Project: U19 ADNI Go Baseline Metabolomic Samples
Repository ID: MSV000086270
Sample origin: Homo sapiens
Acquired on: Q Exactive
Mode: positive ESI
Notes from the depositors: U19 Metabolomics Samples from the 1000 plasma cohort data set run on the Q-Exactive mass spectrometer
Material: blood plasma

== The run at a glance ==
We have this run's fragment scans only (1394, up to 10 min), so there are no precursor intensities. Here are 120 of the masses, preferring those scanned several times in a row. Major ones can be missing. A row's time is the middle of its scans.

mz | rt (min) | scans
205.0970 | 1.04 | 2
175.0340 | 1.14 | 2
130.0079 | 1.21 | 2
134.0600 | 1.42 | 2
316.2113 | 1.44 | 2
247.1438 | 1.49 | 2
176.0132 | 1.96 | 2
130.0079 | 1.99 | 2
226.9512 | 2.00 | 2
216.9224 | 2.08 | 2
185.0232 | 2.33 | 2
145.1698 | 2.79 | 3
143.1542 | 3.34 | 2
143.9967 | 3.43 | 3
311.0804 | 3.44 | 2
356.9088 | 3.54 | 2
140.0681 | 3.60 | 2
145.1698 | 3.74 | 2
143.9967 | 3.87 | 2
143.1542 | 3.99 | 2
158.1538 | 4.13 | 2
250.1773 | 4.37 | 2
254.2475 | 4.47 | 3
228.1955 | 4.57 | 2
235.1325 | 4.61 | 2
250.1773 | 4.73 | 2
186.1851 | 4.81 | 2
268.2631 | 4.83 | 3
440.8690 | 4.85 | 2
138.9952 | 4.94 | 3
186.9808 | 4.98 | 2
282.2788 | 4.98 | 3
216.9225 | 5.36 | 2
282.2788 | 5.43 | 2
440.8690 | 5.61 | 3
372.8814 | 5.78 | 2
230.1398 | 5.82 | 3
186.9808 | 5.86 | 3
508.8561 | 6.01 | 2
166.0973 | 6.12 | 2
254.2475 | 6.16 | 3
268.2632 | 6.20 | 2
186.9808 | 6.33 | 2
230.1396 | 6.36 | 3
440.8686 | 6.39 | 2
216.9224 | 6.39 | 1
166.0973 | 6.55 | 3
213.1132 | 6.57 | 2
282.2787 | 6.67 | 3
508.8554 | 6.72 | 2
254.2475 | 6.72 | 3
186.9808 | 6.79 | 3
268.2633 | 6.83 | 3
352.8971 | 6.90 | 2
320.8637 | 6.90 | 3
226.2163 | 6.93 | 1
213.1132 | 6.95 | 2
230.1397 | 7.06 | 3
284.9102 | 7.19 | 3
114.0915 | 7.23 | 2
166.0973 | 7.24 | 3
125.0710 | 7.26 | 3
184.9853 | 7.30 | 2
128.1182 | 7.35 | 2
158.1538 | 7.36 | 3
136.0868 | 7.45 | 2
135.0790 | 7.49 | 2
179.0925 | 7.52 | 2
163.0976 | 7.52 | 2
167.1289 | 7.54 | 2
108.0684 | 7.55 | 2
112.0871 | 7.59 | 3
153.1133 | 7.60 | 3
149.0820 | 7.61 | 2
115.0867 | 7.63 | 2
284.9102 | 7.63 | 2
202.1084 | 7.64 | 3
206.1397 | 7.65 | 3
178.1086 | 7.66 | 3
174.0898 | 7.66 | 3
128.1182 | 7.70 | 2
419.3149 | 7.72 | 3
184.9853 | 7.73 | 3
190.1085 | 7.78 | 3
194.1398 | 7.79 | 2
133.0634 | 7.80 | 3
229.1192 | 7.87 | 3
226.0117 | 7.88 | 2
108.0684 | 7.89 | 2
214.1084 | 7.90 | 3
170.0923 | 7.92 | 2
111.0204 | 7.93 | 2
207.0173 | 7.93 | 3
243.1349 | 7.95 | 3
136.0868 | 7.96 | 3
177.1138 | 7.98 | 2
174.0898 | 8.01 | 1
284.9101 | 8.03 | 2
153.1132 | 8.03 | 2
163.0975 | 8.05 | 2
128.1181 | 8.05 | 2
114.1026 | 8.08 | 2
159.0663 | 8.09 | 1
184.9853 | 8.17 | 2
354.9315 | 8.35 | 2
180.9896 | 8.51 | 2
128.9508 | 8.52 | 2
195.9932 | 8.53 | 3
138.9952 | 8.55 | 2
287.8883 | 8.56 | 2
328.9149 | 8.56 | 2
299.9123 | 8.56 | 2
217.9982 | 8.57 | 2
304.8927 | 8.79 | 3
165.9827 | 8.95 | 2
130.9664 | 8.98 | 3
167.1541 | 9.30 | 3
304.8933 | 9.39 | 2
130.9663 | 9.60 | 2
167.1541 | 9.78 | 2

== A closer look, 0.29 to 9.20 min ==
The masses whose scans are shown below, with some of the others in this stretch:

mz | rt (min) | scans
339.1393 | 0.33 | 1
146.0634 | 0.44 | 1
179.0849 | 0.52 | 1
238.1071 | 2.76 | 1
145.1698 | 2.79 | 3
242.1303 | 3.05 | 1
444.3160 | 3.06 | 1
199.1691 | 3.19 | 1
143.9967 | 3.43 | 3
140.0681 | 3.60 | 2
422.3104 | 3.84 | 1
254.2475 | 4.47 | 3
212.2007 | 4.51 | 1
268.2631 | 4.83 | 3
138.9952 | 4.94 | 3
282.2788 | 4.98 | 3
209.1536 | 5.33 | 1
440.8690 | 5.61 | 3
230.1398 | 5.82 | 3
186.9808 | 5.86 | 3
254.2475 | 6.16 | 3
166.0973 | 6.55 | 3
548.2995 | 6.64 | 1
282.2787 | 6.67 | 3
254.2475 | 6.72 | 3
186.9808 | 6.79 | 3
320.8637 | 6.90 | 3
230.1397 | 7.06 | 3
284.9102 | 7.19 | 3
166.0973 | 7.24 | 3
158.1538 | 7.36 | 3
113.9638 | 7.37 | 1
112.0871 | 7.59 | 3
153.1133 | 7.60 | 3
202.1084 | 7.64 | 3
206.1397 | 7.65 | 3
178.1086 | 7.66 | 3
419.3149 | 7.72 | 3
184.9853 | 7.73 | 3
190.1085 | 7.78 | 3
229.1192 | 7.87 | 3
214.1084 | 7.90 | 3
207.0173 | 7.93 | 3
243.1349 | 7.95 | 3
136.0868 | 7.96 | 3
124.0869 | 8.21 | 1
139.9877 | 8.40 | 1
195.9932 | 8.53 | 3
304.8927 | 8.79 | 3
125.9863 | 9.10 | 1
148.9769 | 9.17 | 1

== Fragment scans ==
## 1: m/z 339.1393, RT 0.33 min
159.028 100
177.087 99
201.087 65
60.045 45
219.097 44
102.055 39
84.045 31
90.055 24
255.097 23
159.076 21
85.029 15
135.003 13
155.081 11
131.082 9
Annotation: Likely formula C12H22N2O9 ([M+H]+, ion C12H23N2O9+). Confidence 0.99. Class: Carboxylic acids and derivatives.
Peak formulas, by exact mass:
  255.097 = C11H15N2O5+
  219.097 = C8H15N2O5+
  201.087 = C8H13N2O4+
  177.087 = C6H13N2O4+
  159.076 = C6H11N2O3+
  155.081 = C7H11N2O2+
  135.003 = C2H3N2O5+
  131.082 = C5H11N2O2+
  102.055 = C4H8NO2+
  90.055 = C3H8NO2+
  85.029 = C4H5O2+
  84.045 = C4H6NO+
  60.045 = C2H6NO+

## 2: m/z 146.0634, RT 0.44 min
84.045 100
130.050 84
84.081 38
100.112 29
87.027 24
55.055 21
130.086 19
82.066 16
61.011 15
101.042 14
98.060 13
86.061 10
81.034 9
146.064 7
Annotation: Ion formula probably C6H12NOS+. Confidence 0.70.
Candidates for C6H11NOS [M+H]+, with the chance of each:
  5-methylsulfinylpentyl nitrile, C[S+]([O-])CCCCC#N, p=13%
  other, p=87%
Peak formulas, by exact mass:
  146.064 = C6H12NOS+ precursor
  101.042 = C5H9S+
  98.060 = C5H8NO+
  87.027 = C4H7S+
  86.061 = C4H8NO+
  84.081 = C5H10N+
  84.045 = C4H6NO+
  82.066 = C5H8N+
  81.034 = C5H5O+
  61.011 = C2H5S+
  55.055 = C4H7+

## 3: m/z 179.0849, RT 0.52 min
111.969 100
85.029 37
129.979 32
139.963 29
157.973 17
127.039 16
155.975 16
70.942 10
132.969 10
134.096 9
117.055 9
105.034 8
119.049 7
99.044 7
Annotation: No formula scored well. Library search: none.

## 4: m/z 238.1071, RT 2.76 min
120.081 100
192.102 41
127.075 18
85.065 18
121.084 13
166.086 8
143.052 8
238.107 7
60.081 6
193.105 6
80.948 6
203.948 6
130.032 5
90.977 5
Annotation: [M+H]+ of C12H15NO4; best candidate, uncertain: N-lactoyl-phenylalanine, CC(O)C(=O)NC(Cc1ccccc1)C(=O)O. Confidence 0.52. Class: Carboxylic acids and derivatives.
Candidates for C12H15NO4 [M+H]+, with the chance of each:
  N-lactoyl-phenylalanine, CC(O)C(=O)NC(Cc1ccccc1)C(=O)O, p=52%
  other, p=48%
Peak formulas, by exact mass:
  238.107 = C12H16NO4+ precursor
  192.102 = C11H14NO2+
  166.086 = C9H12NO2+
  127.075 = C7H11O2+
  120.081 = C8H10N+
  85.065 = C5H9O+
  60.081 = C3H10N+

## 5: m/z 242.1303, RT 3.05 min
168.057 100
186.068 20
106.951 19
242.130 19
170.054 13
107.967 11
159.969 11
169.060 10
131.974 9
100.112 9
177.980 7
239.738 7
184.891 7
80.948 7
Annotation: [M+H]+ of C13H20ClNO; best candidate, uncertain: threo-Dihydrobupropion, CC(NC(C)(C)C)C(O)c1cccc(Cl)c1. Confidence 0.63. Class: Benzene and substituted derivatives.
Candidates for C13H20ClNO [M+H]+, with the chance of each:
  threo-Dihydrobupropion, CC(NC(C)(C)C)C(O)c1cccc(Cl)c1, p=63%
  2-[tert-butyl(methyl)amino]-1-(2-chlorophenyl)ethanol, CN(CC(O)c1ccccc1Cl)C(C)(C)C (in silico), p=3%
  other, p=34%
Peak formulas, by exact mass:
  242.130 = C13H21ClNO+ precursor
  186.068 = C9H13ClNO+
  168.057 = C9H11ClN+
  100.112 = C6H14N+

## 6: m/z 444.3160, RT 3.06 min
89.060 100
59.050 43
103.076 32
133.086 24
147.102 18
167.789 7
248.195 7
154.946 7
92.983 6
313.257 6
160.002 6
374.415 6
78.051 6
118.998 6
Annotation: Ion formula probably C20H46NO9+. This spectrum alone may not be enough to confirm it. Confidence 0.64.
Candidates for C20H42O9 [M+NH4]+, with the chance of each:
  CCCOCCOCCOCCOCCOCCOCCOCCOCCOC, p=7%
  COCCOCCOCCOCCOCCOCCOCCOCCOC(C)C, p=4%
  other, p=89%
Peak formulas, by exact mass:
  147.102 = C7H15O3+
  133.086 = C6H13O3+
  118.998 = C3H3O5+
  103.076 = C5H11O2+
  89.060 = C4H9O2+
  59.050 = C3H7O+

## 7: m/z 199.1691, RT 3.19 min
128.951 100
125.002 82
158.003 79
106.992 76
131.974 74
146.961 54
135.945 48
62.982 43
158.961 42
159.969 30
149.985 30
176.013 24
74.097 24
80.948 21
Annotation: Likely formula C12H22O2 ([M+H]+, ion C12H23O2+). Some main peaks are unassigned, so the spectrum may be mixed.

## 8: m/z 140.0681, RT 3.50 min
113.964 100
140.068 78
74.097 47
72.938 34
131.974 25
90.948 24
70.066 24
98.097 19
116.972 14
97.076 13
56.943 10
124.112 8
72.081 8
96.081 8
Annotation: No formula scored well. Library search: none.

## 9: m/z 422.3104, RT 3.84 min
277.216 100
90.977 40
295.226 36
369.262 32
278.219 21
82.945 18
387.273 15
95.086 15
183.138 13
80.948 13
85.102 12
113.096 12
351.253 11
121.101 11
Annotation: Tentatively the lipid MG 18:1;O3 (C21H40O7, [M+NH4]+). Confidence 0.51.
Peak formulas, by exact mass:
  387.273 = C21H39O6+
  351.253 = C21H35O4+
  295.226 = C18H31O3+
  277.216 = C18H29O2+
  183.138 = C11H19O2+
  121.101 = C9H13+
  113.096 = C7H13O+
  95.086 = C7H11+
  85.102 = C6H13+

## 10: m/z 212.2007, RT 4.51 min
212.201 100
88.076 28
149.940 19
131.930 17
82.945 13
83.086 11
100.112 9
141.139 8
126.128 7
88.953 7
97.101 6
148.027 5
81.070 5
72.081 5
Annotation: Likely formula C13H25NO ([M+H]+, ion C13H26NO+).

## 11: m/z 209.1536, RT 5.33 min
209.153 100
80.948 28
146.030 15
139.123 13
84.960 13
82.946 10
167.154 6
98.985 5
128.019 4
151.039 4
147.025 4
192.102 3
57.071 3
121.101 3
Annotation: The ion is C13H21O2+. A better scan would help confirm this.

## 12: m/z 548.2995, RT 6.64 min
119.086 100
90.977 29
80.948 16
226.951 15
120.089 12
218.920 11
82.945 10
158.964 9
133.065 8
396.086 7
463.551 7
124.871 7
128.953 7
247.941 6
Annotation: Fragments with one fitting formula: 133.065 C9H9O+, 119.086 C9H11+. No formula scored well. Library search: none.

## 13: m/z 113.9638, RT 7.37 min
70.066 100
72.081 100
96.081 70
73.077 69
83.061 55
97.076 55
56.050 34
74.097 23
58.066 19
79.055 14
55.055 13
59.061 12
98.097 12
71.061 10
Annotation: No formula scored well. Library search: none.

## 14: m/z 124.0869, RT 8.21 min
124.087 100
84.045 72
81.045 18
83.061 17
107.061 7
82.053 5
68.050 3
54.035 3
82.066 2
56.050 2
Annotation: The ion is C6H10N3+.

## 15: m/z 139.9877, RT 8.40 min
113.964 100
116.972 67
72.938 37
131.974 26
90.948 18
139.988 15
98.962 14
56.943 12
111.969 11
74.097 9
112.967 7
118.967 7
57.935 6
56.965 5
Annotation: Likely inorganic or metal-containing ion. Confidence 0.80.

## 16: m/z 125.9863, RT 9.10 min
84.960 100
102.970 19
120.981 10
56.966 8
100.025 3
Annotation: Reads as calcium adduct ion (CaC3H4NO2+). Confidence 0.65.

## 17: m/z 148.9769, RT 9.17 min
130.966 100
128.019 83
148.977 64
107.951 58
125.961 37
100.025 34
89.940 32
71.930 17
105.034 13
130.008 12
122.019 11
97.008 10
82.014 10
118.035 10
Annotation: Likely inorganic or metal-containing ion. Confidence 0.80.

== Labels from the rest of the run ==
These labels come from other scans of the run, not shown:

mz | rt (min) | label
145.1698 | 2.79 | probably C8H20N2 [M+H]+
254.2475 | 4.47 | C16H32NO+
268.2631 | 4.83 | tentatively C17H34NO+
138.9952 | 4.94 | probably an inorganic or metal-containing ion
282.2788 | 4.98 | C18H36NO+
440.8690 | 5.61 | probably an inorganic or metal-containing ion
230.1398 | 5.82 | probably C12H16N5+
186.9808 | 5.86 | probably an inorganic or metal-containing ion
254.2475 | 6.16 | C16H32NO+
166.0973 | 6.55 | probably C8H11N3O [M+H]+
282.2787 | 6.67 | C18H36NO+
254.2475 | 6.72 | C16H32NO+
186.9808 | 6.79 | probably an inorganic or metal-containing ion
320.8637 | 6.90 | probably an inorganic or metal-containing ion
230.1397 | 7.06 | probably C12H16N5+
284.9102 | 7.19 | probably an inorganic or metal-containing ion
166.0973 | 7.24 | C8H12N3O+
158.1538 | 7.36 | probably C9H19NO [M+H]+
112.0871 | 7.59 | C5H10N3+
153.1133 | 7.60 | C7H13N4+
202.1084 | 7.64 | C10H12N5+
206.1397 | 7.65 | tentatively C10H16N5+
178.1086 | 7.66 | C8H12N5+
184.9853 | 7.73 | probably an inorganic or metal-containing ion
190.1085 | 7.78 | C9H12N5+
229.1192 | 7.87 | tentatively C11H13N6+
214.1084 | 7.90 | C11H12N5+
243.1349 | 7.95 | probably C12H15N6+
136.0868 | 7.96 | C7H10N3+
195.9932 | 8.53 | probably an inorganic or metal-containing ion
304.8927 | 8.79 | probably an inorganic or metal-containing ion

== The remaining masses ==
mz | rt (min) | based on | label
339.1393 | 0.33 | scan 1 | probably C12H22N2O9 [M+H]+
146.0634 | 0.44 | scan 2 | tentatively C6H12NOS+
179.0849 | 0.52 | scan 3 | unknown
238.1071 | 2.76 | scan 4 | tentatively N-lactoyl-phenylalanine, C12H15NO4 [M+H]+
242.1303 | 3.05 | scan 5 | tentatively threo-Dihydrobupropion, C13H20ClNO [M+H]+
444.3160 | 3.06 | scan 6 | tentatively C20H46NO9+
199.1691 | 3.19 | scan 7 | probably C12H22O2 [M+H]+ (the spectrum may be mixed)
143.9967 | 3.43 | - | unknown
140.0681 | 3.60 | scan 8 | unknown
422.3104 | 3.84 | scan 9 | tentatively MG 18:1;O3, C21H40O7 [M+NH4]+
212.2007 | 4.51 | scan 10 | probably C13H25NO [M+H]+
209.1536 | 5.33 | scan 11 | probably C13H21O2+
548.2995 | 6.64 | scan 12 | unknown
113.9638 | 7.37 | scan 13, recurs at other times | unknown (perhaps background, or a peak's tail)
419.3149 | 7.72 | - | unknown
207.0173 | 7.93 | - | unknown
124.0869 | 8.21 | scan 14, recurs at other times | probably C6H10N3+ (perhaps background, or a peak's tail)
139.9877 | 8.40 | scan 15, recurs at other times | probably an inorganic or metal-containing ion (perhaps background, or a peak's tail)
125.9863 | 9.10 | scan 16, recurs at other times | probably a calcium adduct ion (perhaps background, or a peak's tail)
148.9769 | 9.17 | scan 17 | probably an inorganic or metal-containing ion